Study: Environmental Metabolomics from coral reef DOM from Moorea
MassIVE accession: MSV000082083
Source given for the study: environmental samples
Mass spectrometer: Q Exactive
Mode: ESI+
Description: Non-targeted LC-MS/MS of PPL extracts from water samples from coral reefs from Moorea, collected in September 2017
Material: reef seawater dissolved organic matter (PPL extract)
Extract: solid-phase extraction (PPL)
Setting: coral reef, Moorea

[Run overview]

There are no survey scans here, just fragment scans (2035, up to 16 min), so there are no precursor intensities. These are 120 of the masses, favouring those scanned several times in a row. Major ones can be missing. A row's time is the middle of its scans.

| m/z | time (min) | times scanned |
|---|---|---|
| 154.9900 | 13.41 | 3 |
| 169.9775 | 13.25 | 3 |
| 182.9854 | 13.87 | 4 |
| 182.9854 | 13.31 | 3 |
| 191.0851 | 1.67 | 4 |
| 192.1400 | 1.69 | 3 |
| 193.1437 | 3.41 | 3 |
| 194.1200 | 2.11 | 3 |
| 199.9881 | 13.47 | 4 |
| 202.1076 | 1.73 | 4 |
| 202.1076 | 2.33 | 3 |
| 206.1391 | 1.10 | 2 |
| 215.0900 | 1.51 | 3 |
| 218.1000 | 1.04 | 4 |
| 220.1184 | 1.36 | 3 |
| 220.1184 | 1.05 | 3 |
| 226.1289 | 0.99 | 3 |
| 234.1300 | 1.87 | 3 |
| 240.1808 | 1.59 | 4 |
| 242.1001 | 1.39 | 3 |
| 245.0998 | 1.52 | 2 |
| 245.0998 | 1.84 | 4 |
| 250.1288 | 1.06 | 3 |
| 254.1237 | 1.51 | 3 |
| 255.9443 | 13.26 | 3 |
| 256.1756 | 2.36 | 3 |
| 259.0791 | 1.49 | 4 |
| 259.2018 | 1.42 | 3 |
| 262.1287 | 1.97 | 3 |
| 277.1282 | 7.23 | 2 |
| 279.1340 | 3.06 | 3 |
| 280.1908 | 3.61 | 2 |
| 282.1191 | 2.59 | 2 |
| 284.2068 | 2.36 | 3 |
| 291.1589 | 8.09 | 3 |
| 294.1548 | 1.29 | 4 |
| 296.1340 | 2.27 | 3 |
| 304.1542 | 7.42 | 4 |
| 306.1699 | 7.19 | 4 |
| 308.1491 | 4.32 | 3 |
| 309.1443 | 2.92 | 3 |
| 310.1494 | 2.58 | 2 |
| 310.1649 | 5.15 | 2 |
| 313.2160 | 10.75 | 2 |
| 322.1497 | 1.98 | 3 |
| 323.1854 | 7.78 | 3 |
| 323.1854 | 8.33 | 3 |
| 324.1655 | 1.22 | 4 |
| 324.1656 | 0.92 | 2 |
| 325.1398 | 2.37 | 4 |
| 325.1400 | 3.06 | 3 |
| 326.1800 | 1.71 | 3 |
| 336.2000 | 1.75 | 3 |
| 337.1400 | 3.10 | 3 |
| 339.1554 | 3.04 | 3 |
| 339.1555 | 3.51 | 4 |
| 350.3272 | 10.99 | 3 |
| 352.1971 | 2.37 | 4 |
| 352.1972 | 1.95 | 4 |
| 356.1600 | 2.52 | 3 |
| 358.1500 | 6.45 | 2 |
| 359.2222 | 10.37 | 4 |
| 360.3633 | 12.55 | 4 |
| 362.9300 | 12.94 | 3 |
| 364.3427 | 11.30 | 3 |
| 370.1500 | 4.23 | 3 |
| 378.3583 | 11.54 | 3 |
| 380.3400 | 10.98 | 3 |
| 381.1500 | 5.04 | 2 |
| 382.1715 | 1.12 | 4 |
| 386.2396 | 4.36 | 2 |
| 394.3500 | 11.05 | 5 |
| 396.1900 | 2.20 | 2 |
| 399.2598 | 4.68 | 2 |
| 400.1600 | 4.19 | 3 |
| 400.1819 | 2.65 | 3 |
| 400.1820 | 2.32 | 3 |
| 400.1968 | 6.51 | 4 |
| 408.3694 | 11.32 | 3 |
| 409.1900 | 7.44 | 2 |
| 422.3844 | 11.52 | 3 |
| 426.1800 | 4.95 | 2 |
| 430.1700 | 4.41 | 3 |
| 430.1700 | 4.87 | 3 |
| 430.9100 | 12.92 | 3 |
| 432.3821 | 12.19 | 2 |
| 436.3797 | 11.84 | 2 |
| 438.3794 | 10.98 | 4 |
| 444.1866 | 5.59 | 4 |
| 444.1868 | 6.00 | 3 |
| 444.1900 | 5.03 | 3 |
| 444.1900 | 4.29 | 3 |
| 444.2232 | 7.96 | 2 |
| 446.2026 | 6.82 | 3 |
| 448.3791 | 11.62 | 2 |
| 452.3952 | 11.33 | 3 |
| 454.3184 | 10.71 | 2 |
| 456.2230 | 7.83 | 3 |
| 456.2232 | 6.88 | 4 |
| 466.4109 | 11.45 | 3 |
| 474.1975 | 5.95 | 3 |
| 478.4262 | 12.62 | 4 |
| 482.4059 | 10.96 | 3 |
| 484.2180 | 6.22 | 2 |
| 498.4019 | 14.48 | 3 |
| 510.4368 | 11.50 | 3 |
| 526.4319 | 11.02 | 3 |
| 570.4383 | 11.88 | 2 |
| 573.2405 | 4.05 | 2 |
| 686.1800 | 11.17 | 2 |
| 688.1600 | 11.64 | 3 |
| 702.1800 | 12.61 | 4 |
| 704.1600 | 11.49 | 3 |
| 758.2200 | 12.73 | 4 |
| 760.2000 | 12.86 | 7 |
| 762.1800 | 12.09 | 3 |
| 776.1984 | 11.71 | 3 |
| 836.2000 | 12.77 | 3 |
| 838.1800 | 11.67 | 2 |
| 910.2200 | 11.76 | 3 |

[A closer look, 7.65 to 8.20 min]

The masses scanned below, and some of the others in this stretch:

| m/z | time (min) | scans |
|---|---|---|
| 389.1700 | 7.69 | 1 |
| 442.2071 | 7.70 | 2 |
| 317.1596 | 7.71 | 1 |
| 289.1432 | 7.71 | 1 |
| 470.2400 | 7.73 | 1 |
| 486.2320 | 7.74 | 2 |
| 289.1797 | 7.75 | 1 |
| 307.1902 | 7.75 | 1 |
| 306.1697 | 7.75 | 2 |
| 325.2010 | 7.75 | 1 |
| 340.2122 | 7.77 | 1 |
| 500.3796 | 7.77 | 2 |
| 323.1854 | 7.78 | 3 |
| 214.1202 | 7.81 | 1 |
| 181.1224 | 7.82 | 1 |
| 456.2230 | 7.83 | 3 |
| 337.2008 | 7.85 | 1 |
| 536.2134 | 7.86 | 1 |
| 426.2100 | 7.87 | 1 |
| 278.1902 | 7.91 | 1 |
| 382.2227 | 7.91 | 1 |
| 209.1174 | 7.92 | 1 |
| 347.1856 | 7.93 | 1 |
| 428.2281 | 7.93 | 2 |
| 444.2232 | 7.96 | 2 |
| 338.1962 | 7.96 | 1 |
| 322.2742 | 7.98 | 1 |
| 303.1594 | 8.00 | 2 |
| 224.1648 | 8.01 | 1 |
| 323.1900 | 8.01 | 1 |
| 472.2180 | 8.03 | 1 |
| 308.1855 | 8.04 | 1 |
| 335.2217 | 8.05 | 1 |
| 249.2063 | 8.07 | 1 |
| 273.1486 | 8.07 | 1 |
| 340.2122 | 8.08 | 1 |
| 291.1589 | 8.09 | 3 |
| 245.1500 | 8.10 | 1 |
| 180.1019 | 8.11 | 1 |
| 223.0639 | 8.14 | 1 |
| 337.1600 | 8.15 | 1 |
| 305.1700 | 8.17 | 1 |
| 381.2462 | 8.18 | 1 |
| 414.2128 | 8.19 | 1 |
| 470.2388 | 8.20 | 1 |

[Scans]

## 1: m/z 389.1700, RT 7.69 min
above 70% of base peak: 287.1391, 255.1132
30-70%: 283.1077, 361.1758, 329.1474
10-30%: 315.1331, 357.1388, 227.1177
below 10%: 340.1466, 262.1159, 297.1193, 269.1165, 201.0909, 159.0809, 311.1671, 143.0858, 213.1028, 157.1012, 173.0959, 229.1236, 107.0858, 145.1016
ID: Ion C20H25N2O6+, likely [M+H]+ of C20H24N2O6; structure open. (p = 0.88).
Peak formulas, by exact mass: 107.0858 C8H11+ | 143.0858 C11H11+ | 145.1016 C11H13+ | 157.1012 C12H13+ | 159.0809 C11H11O+ | 173.0959 C12H13O+ | 201.0909 C13H13O2+ loss of C7H12N2O4 | 213.1028 C13H13N2O+ loss of C7H12O5 | 227.1177 C14H15N2O+ loss of C6H10O5 | 255.1132 C15H15N2O2+ loss of C5H10O4 | 269.1165 C17H17O3+ loss of C3H8N2O3 | 283.1077 C16H15N2O3+ loss of C4H10O3 | 287.1391 C16H19N2O3+ loss of C4H6O3 | 361.1758 C19H25N2O5+ loss of CO

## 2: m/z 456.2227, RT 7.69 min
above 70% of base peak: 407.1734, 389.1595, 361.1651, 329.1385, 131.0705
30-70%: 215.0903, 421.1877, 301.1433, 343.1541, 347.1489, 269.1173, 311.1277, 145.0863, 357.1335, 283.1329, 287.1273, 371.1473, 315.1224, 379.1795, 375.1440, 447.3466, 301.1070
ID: Ion C22H34NO9+, likely [M+NH4]+ of C22H30O9; structure open. (p = 0.96).
Peak formulas, by exact mass: 131.0705 C6H11O3+ | 145.0863 C7H13O3+ | 311.1277 C19H19O4+ | 329.1385 C19H21O5+ | 343.1541 C20H23O5+ | 347.1489 C19H23O6+ | 357.1335 C20H21O6+ | 361.1651 C20H25O6+ | 375.1440 C20H23O7+ | 389.1595 C21H25O7+ | 421.1877 C22H29O8+ loss of H2O + NH3

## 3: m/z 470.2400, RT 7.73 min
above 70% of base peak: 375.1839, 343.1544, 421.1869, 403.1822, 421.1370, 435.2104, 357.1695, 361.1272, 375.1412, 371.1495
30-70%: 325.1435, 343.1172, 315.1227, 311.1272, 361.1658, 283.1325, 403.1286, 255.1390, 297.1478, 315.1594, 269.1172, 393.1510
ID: Ion C23H36NO9+, likely [M+NH4]+ of C23H32O9; structure open.

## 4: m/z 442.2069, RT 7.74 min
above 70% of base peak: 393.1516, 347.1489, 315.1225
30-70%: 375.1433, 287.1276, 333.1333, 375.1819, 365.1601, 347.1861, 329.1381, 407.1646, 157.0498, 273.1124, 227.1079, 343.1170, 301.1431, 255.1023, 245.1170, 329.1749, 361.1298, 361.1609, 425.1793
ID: Ion C21H32NO9+, likely [M+NH4]+ of C21H28O9; structure open. (p = 0.98).
Peak formulas, by exact mass: 157.0498 C7H9O4+ | 227.1079 C15H15O2+ | 245.1170 C15H17O3+ loss of C6H15NO6 | 301.1431 C18H21O4+ | 315.1225 C18H19O5+ | 329.1381 C19H21O5+ | 329.1749 C20H25O4+ | 333.1333 C18H21O6+ | 343.1170 C19H19O6+ | 347.1489 C19H23O6+ | 347.1861 C20H27O5+ loss of CH5NO4 | 361.1298 C19H21O7+ | 365.1601 C19H25O7+ loss of C2H7NO2 | 375.1433 C20H23O7+

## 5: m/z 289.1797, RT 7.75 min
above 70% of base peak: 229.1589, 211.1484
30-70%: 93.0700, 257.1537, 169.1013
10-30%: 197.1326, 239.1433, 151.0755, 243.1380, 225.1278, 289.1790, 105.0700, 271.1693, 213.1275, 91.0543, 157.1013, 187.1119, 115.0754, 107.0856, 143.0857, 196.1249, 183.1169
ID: Ion formula C18H25O3+; adduct and structure open. (p = 1.00).
Peak formulas, by exact mass: 91.0543 C7H7+ loss of C11H18O3 | 93.0700 C7H9+ loss of C11H16O3 | 105.0700 C8H9+ loss of C10H16O3 | 107.0856 C8H11+ loss of C10H14O3 | 115.0754 C6H11O2+ loss of C12H14O | 143.0857 C11H11+ loss of C7H14O3 | 151.0755 C9H11O2+ loss of C9H14O | 157.1013 C12H13+ loss of C6H12O3 | 169.1013 C13H13+ loss of C5H12O3 | 183.1169 C14H15+ loss of C4H10O3 | 187.1119 C13H15O+ loss of C5H10O2 | 196.1249 C15H16+• | 197.1326 C15H17+ loss of C3H8O3 | 211.1484 C16H19+ loss of C2H6O3 | 213.1275 C15H17O+ loss of C3H8O2 | 225.1278 C16H17O+ | 229.1589 C16H21O+ loss of C2H4O2 | 239.1433 C17H19O+ | 243.1380 C16H19O2+ loss of C2H6O | 257.1537 C17H21O2+ loss of CH4O | 271.1693 C18H23O2+ loss of H2O | 289.1790 C18H25O3+ precursor

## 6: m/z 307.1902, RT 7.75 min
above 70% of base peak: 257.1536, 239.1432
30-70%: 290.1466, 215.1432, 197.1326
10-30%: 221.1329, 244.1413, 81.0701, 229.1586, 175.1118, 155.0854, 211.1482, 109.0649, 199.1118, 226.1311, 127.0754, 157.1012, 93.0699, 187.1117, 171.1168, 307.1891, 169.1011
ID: Ion formula probably C18H27O4+. A better scan would help confirm this. (p = 0.90).
Peak formulas, by exact mass: 81.0701 C6H9+ | 93.0699 C7H9+ | 109.0649 C7H9O+ loss of C11H18O3 | 127.0754 C7H11O2+ loss of C11H16O2 | 155.0854 C12H11+ | 157.1012 C12H13+ loss of C6H14O4 | 171.1168 C13H15+ loss of C5H12O4 | 175.1118 C12H15O+ loss of C6H12O3 | 187.1117 C13H15O+ loss of C5H12O3 | 197.1326 C15H17+ | 211.1482 C16H19+ | 215.1432 C15H19O+ loss of C3H8O3 | 221.1329 C17H17+ | 229.1586 C16H21O+ loss of C2H6O3 | 239.1432 C17H19O+ | 257.1536 C17H21O2+ | 307.1891 C18H27O4+ precursor

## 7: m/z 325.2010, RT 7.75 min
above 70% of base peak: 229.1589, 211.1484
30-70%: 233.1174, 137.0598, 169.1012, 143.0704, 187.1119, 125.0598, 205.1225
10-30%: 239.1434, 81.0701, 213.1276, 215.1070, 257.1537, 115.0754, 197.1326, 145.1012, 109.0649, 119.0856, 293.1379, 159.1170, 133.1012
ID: Ion C18H29O5+, likely [M+H]+ of C18H28O5; structure open. (p = 0.95).
Peak formulas, by exact mass: 81.0701 C6H9+ | 109.0649 C7H9O+ | 115.0754 C6H11O2+ | 119.0856 C9H11+ | 125.0598 C7H9O2+ | 133.1012 C10H13+ loss of C8H16O5 | 137.0598 C8H9O2+ loss of C10H20O3 | 143.0704 C7H11O3+ loss of C11H18O2 | 145.1012 C11H13+ loss of C7H16O5 | 159.1170 C12H15+ loss of C6H14O5 | 169.1012 C13H13+ | 197.1326 C15H17+ | 205.1225 C13H17O2+ loss of C5H12O3 | 211.1484 C16H19+ | 213.1276 C15H17O+ | 229.1589 C16H21O+ | 239.1434 C17H19O+ | 257.1537 C17H21O2+

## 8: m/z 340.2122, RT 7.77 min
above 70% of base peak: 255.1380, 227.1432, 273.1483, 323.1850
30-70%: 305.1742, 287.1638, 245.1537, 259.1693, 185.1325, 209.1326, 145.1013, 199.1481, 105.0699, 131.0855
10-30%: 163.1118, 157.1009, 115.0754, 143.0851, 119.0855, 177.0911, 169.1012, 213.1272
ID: Ion C18H30NO5+, likely [M+NH4]+ of C18H26O5; structure open. (p = 0.98).
Peak formulas, by exact mass: 105.0699 C8H9+ | 115.0754 C6H11O2+ | 119.0855 C9H11+ | 131.0855 C10H11+ | 143.0851 C11H11+ | 145.1013 C11H13+ loss of C7H17NO5 | 157.1009 C12H13+ | 163.1118 C11H15O+ loss of C7H15NO4 | 169.1012 C13H13+ | 177.0911 C11H13O2+ loss of C7H17NO3 | 185.1325 C14H17+ | 199.1481 C15H19+ | 209.1326 C16H17+ | 213.1272 C15H17O+ | 227.1432 C16H19O+ | 245.1537 C16H21O2+ | 255.1380 C17H19O2+ | 259.1693 C17H23O2+ | 273.1483 C17H21O3+ | 287.1638 C18H23O3+ loss of 2 H2O + NH3 | 305.1742 C18H25O4+ loss of H2O + NH3 | 323.1850 C18H27O5+ loss of NH3

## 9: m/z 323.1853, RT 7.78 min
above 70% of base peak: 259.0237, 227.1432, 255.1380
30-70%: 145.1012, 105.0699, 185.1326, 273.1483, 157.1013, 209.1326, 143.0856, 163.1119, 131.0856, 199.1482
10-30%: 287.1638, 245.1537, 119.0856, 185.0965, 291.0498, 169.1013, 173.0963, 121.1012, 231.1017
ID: Elutes with scan 8, and together they fit one molecule, C18H26O5, as [M+NH4]+ there and [M+H]+ here. So this ion is probably C18H27O5+.
Peak formulas, by exact mass: 105.0699 C8H9+ | 119.0856 C9H11+ | 121.1012 C9H13+ | 131.0856 C10H11+ loss of C8H16O5 | 143.0856 C11H11+ loss of C7H16O5 | 145.1012 C11H13+ loss of C7H14O5 | 157.1013 C12H13+ loss of C6H14O5 | 163.1119 C11H15O+ loss of C7H12O4 | 169.1013 C13H13+ | 173.0963 C12H13O+ loss of C6H14O4 | 185.1326 C14H17+ loss of C4H10O5 | 199.1482 C15H19+ loss of C3H8O5 | 209.1326 C16H17+ | 227.1432 C16H19O+ | 245.1537 C16H21O2+ loss of C2H6O3 | 255.1380 C17H19O2+ | 273.1483 C17H21O3+ | 287.1638 C18H23O3+ loss of 2 H2O

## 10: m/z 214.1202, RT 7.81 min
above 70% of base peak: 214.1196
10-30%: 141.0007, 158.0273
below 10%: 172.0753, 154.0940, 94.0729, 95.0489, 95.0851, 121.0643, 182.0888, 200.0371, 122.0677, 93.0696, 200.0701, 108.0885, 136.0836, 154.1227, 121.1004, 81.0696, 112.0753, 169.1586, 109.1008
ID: Ion formula probably C12H17NNaO+. Another ion of the same compound would help confirm this.

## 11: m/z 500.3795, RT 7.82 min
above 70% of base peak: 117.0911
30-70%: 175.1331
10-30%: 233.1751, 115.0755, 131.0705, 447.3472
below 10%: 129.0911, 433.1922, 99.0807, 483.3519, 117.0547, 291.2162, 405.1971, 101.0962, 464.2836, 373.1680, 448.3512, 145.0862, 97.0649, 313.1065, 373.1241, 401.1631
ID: [M+NH4]+ of C24H50O9, probably PPG (8), CC(O)COC(C)COC(C)COC(C)COC(C)COC(C)COC(C)COC(C)CO. (p = 0.73). Likely class: Organooxygen compounds.
Peak formulas, by exact mass: 99.0807 C6H11O+ | 115.0755 C6H11O2+ | 117.0547 C5H9O3+ | 117.0911 C6H13O2+ | 129.0911 C7H13O2+ | 131.0705 C6H11O3+ | 175.1331 C9H19O3+ | 233.1751 C12H25O4+ | 483.3519 C24H51O9+ loss of NH3
Candidates for C24H50O9 [M+NH4]+, with the chance of each: PPG (8), CC(O)COC(C)COC(C)COC(C)COC(C)COC(C)COC(C)COC(C)CO, p=0.73 | OCCCOCCCOCCCOCCCOCCCOCCCOCCCOCCCO, p=0.05 | CC(O)COC(C)COC(C)COC(C)COCC(C)OCC(C)OCC(C)OCC(C)O, p=0.04 | something else, p=0.18

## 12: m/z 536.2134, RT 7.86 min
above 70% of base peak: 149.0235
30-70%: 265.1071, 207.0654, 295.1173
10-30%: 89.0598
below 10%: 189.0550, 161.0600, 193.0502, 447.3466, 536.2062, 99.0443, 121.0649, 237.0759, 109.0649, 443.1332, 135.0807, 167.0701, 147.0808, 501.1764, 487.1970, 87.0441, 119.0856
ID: Ion C26H34NO11+, likely [M+NH4]+ of C26H30O11; structure open. (p = 0.99).
Peak formulas, by exact mass: 89.0598 C4H9O2+ | 149.0235 C8H5O3+ | 161.0600 C10H9O2+ | 189.0550 C11H9O3+ | 207.0654 C11H11O4+ | 265.1071 C14H17O5+ | 295.1173 C15H19O6+

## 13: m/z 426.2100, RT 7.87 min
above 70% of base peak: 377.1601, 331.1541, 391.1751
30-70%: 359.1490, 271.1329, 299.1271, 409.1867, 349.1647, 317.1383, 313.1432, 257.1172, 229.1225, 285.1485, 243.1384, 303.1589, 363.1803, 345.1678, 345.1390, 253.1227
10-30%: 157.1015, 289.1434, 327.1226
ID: Ion formula probably C19H33NNaO8+. Another ion of the same compound would help confirm this. (p = 0.88).
Peak formulas, by exact mass: 157.1015 C12H13+ | 229.1225 C15H17O2+ | 243.1384 C16H19O2+ | 253.1227 C17H17O2+ | 257.1172 C16H17O3+ | 271.1329 C17H19O3+ | 285.1485 C18H21O3+ | 289.1434 C17H21O4+ | 299.1271 C18H19O4+ | 303.1589 C18H23O4+ | 317.1383 C18H21O5+ | 331.1541 C19H23O5+ | 349.1647 C19H25O6+

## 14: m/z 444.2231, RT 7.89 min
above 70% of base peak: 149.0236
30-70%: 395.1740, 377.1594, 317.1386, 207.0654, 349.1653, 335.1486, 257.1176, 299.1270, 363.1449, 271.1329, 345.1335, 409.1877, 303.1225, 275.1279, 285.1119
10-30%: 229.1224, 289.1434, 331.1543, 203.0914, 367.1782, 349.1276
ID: Ion C21H34NO9+, likely [M+NH4]+ of C21H30O9; structure open. (p = 0.96).
Peak formulas, by exact mass: 149.0236 C8H5O3+ | 203.0914 C9H15O5+ | 207.0654 C11H11O4+ | 229.1224 C15H17O2+ | 299.1270 C18H19O4+ | 317.1386 C18H21O5+ | 331.1543 C19H23O5+ | 335.1486 C18H23O6+ | 345.1335 C19H21O6+ | 349.1276 C18H21O7+ | 349.1653 C19H25O6+ | 363.1449 C19H23O7+ | 377.1594 C20H25O7+

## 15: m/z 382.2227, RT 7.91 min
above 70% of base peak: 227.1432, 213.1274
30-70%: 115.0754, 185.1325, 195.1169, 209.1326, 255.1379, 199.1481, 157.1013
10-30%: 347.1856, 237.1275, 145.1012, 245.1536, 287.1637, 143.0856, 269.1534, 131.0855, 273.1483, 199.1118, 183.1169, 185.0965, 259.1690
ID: Ion C20H32NO6+, likely [M+NH4]+ of C20H28O6; structure open. (p = 0.98).
Peak formulas, by exact mass: 115.0754 C6H11O2+ | 131.0855 C10H11+ | 143.0856 C11H11+ | 145.1012 C11H13+ | 157.1013 C12H13+ | 183.1169 C14H15+ | 185.0965 C13H13O+ | 185.1325 C14H17+ loss of C6H15NO6 | 195.1169 C15H15+ | 199.1118 C14H15O+ | 199.1481 C15H19+ loss of C5H13NO6 | 209.1326 C16H17+ | 237.1275 C17H17O+ | 245.1536 C16H21O2+ loss of C4H11NO4 | 255.1379 C17H19O2+ | 259.1690 C17H23O2+ loss of C3H9NO4 | 269.1534 C18H21O2+ | 273.1483 C17H21O3+ | 287.1637 C18H23O3+ | 347.1856 C20H27O5+ loss of H2O + NH3

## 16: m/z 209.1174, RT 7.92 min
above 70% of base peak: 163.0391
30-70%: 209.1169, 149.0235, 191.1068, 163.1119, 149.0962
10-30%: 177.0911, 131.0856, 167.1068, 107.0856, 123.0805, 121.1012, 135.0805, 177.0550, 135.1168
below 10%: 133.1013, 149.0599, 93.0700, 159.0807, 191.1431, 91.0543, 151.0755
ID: Ion formula C12H17O3+; adduct and structure open. (p = 1.00).
Peak formulas, by exact mass: 91.0543 C7H7+ loss of C5H10O3 | 93.0700 C7H9+ loss of C5H8O3 | 107.0856 C8H11+ loss of C4H6O3 | 121.1012 C9H13+ loss of C3H4O3 | 123.0805 C8H11O+ loss of C4H6O2 | 131.0856 C10H11+ loss of C2H6O3 | 133.1013 C10H13+ loss of C2H4O3 | 135.0805 C9H11O+ loss of C3H6O2 | 135.1168 C10H15+ loss of C2H2O3 | 149.0599 C9H9O2+ loss of C3H8O | 149.0962 C10H13O+ loss of C2H4O2 | 151.0755 C9H11O2+ loss of C3H6O | 159.0807 C11H11O+ | 163.1119 C11H15O+ loss of CH2O2 | 167.1068 C10H15O2+ loss of C2H2O | 177.0911 C11H13O2+ loss of CH4O | 191.1068 C12H15O2+ loss of H2O | 209.1169 C12H17O3+ precursor

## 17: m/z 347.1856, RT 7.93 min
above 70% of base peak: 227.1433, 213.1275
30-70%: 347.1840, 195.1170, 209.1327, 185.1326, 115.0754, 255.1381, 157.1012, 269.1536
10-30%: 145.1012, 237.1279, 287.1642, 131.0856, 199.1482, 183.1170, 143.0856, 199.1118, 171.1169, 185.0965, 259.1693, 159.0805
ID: Elutes with scan 15, and together they fit one molecule, C20H28O6, as [M+NH4]+ there and [M+H-H2O]+ here. So this ion is probably C20H27O5+.
Peak formulas, by exact mass: 115.0754 C6H11O2+ | 131.0856 C10H11+ | 143.0856 C11H11+ | 145.1012 C11H13+ | 157.1012 C12H13+ loss of C8H14O5 | 159.0805 C11H11O+ loss of C9H16O4 | 171.1169 C13H15+ loss of C7H12O5 | 183.1170 C14H15+ loss of C6H12O5 | 185.0965 C13H13O+ loss of C7H14O4 | 185.1326 C14H17+ loss of C6H10O5 | 195.1170 C15H15+ loss of C5H12O5 | 199.1118 C14H15O+ loss of C6H12O4 | 199.1482 C15H19+ loss of C5H8O5 | 209.1327 C16H17+ loss of C4H10O5 | 213.1275 C15H17O+ loss of C5H10O4 | 227.1433 C16H19O+ loss of C4H8O4 | 237.1279 C17H17O+ | 255.1381 C17H19O2+ loss of C3H8O3 | 259.1693 C17H23O2+ loss of C3H4O3 | 269.1536 C18H21O2+ loss of C2H6O3 | 287.1642 C18H23O3+ loss of C2H4O2 | 347.1840 C20H27O5+ precursor

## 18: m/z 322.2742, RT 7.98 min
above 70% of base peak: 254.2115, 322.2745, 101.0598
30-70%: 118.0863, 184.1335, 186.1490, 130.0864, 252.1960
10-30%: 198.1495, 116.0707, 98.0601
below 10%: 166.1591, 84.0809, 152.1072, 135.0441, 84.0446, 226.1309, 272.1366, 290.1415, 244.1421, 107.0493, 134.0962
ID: Ion C20H36NO2+, likely [M+H]+ of C20H35NO2; structure open. (p = 0.89).
Peak formulas, by exact mass: 84.0446 C4H6NO+ | 84.0809 C5H10N+ | 98.0601 C5H8NO+ | 101.0598 C5H9O2+ | 116.0707 C5H10NO2+ | 118.0863 C5H12NO2+ | 130.0864 C6H12NO2+ loss of C14H24 | 135.0441 C8H7O2+ | 152.1072 C9H14NO+ loss of C11H22O | 166.1591 C11H20N+ loss of C9H16O2 | 184.1335 C10H18NO2+ loss of C10H18 | 186.1490 C10H20NO2+ loss of C10H16 | 198.1495 C11H20NO2+ loss of C9H16 | 252.1960 C15H26NO2+ loss of C5H10 | 254.2115 C15H28NO2+ loss of C5H8 | 322.2745 C20H36NO2+ precursor

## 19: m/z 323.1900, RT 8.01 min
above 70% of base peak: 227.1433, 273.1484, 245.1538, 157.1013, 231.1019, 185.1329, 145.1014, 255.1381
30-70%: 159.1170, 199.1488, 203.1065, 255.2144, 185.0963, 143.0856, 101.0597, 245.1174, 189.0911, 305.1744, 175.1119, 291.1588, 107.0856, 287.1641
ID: Reads as calcium adduct ion (CaC17H31O3+). (p = 0.50)

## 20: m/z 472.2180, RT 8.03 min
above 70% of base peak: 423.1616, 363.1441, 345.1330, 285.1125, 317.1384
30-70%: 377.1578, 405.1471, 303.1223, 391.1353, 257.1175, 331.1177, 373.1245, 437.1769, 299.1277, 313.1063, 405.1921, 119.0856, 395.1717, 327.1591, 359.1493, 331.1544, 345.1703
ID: Ion C22H34NO10+, likely [M+NH4]+ of C22H30O10; structure open.

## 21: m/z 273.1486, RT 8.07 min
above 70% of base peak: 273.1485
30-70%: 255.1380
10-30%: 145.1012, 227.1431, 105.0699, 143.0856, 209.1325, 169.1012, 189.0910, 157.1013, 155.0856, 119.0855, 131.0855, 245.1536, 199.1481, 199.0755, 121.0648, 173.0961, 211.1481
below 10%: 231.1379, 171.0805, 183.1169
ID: Ion formula C17H21O3+; adduct and structure open. (p = 1.00).
Peak formulas, by exact mass: 105.0699 C8H9+ loss of C9H12O3 | 119.0855 C9H11+ loss of C8H10O3 | 121.0648 C8H9O+ loss of C9H12O2 | 131.0855 C10H11+ loss of C7H10O3 | 143.0856 C11H11+ loss of C6H10O3 | 145.1012 C11H13+ loss of C6H8O3 | 155.0856 C12H11+ loss of C5H10O3 | 157.1013 C12H13+ loss of C5H8O3 | 169.1012 C13H13+ loss of C4H8O3 | 171.0805 C12H11O+ loss of C5H10O2 | 173.0961 C12H13O+ loss of C5H8O2 | 183.1169 C14H15+ loss of C3H6O3 | 189.0910 C12H13O2+ loss of C5H8O | 199.0755 C13H11O2+ loss of C4H10O | 199.1481 C15H19+ loss of C2H2O3 | 209.1325 C16H17+ loss of CH2O2 + H2O | 211.1481 C16H19+ loss of CH2O3 | 227.1431 C16H19O+ loss of CH2O2 | 231.1379 C15H19O2+ loss of C2H2O | 245.1536 C16H21O2+ loss of CO | 255.1380 C17H19O2+ loss of H2O | 273.1485 C17H21O3+ precursor

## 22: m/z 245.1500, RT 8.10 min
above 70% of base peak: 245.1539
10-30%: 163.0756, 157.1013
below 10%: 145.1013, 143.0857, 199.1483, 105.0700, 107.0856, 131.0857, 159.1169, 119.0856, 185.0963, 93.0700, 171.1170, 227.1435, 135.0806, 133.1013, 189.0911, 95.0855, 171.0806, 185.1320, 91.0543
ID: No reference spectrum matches. No formula scored well. By mass alone: 135.0806 C9H11O+, 133.1013 C10H13+, 119.0856 C9H11+, 107.0856 C8H11+, 105.0700 C8H9+, 95.0855 C7H11+, 93.0700 C7H9+, 91.0543 C7H7+.

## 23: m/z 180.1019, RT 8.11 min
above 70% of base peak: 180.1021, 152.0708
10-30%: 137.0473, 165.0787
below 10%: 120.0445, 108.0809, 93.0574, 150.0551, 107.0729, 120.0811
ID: [M+H]+ of C10H13NO2; best candidate, uncertain: ethyl 4-(methylamino)benzoate, CCOC(=O)c1ccc(NC)cc1. (p = 0.54). Likely class: Benzene and substituted derivatives.
Peak formulas, by exact mass: 120.0445 C7H6NO+ loss of C3H8O | 137.0473 C7H7NO2+• | 152.0708 C8H10NO2+ loss of C2H4 | 165.0787 C9H11NO2+• | 180.1021 C10H14NO2+ precursor
Candidates for C10H13NO2 [M+H]+, with the chance of each: ethyl 4-(methylamino)benzoate, CCOC(=O)c1ccc(NC)cc1, p=0.54 | something else, p=0.46

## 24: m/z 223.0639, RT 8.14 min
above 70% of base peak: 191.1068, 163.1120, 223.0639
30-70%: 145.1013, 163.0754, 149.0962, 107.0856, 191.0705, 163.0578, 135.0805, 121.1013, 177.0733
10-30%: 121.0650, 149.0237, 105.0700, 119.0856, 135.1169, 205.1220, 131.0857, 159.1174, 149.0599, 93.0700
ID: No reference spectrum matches. No formula scored well. By mass alone: 135.0805 C9H11O+, 131.0857 C10H11+, 121.0650 C8H9O+, 119.0856 C9H11+, 107.0856 C8H11+, 105.0700 C8H9+, 93.0700 C7H9+.

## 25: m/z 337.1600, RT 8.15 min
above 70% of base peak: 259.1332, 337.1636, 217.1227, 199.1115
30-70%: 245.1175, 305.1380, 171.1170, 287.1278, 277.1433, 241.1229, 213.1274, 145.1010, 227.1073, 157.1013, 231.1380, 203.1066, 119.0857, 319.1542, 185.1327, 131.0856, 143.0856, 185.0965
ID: Reads as calcium adduct ion (CaC13H31NO4S+). (p = 0.62)

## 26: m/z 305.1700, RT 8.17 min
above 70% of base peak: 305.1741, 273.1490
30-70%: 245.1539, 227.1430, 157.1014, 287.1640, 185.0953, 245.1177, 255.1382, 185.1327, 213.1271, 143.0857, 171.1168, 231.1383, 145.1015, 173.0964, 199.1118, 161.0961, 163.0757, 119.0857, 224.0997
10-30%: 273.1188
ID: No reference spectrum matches. No formula scored well. By mass alone: 171.1168 C13H15+, 157.1014 C12H13+, 145.1015 C11H13+, 143.0857 C11H11+, 119.0857 C9H11+.

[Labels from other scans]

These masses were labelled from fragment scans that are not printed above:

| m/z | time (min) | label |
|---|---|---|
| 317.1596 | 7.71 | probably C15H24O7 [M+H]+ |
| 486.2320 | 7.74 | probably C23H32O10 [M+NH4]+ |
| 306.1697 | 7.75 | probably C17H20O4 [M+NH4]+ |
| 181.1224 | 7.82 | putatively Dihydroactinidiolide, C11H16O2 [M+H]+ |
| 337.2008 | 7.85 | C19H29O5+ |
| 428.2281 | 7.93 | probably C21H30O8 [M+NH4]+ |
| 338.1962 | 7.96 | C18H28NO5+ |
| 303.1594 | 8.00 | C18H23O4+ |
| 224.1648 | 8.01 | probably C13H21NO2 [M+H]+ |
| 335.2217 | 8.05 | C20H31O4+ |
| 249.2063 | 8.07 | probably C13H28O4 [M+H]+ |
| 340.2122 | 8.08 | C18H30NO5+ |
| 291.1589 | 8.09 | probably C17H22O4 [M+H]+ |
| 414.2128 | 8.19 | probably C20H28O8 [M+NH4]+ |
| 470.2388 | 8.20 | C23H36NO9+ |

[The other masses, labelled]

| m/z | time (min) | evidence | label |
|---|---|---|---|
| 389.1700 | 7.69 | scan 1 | probably C20H24N2O6 [M+H]+ |
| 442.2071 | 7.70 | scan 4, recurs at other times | probably C21H28O9 [M+NH4]+ (perhaps background, or a peak's tail) |
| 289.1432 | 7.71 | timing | probably [M+H]+ of the molecule that gives 306.1697 (C17H20O4) |
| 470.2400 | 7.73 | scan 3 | probably C23H32O9 [M+NH4]+ |
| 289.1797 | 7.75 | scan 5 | C18H25O3+ |
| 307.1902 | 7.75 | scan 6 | tentatively C18H27O4+ |
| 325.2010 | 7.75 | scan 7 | probably C18H28O5 [M+H]+ |
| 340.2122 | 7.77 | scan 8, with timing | probably [M+NH4]+ of the molecule that gives 323.1854 (C18H26O5) |
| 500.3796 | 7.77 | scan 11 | likely PPG (8), C24H50O9 [M+NH4]+, usually a lab contaminant |
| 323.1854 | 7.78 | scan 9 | probably C18H26O5 [M+H]+ |
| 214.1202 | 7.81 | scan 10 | tentatively C12H17NNaO+ |
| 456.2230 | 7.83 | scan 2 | probably C22H30O9 [M+NH4]+ |
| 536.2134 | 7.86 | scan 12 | probably C26H30O11 [M+NH4]+ |
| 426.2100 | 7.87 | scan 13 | tentatively C19H33NNaO8+ |
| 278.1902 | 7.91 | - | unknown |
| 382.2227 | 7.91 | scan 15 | probably C20H28O6 [M+NH4]+ |
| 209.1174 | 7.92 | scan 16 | C12H17O3+ |
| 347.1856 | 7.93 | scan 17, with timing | probably [M+H-H2O]+ of the molecule that gives 382.2227 (C20H28O6) |
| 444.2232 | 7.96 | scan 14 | probably C21H30O9 [M+NH4]+ |
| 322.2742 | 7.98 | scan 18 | probably C20H35NO2 [M+H]+ |
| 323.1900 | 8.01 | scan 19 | probably a calcium adduct ion |
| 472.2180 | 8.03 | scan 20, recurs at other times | probably C22H30O10 [M+NH4]+ (perhaps background, or a peak's tail) |
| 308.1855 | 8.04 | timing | probably [M+NH4]+ of the molecule that gives 291.1589 (C17H22O4) |
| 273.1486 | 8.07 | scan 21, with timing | probably [M+H-H2O]+ of the molecule that gives 291.1589 (C17H22O4) |
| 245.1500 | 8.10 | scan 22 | unknown |
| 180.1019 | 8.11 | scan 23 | tentatively ethyl 4-(methylamino)benzoate, C10H13NO2 [M+H]+ |
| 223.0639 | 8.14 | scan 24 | unknown |
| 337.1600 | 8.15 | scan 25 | probably a calcium adduct ion |
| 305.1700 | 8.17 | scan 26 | unknown |
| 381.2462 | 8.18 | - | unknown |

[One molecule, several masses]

- At 7.75 min, 2 masses probably come from one molecule, C17H20O4: 306.1697 [M+NH4]+ and 289.1432 [M+H]+.
- At 7.78 min, 2 masses probably come from one molecule, C18H26O5: 323.1854 [M+H]+ and 340.2122 [M+NH4]+.
- At 7.91 min, 2 masses probably come from one molecule, C20H28O6: 382.2227 [M+NH4]+ and 347.1856 [M+H-H2O]+.
- At 8.09 min, 3 masses probably come from one molecule, C17H22O4: 291.1589 [M+H]+, 308.1855 [M+NH4]+ and 273.1486 [M+H-H2O]+.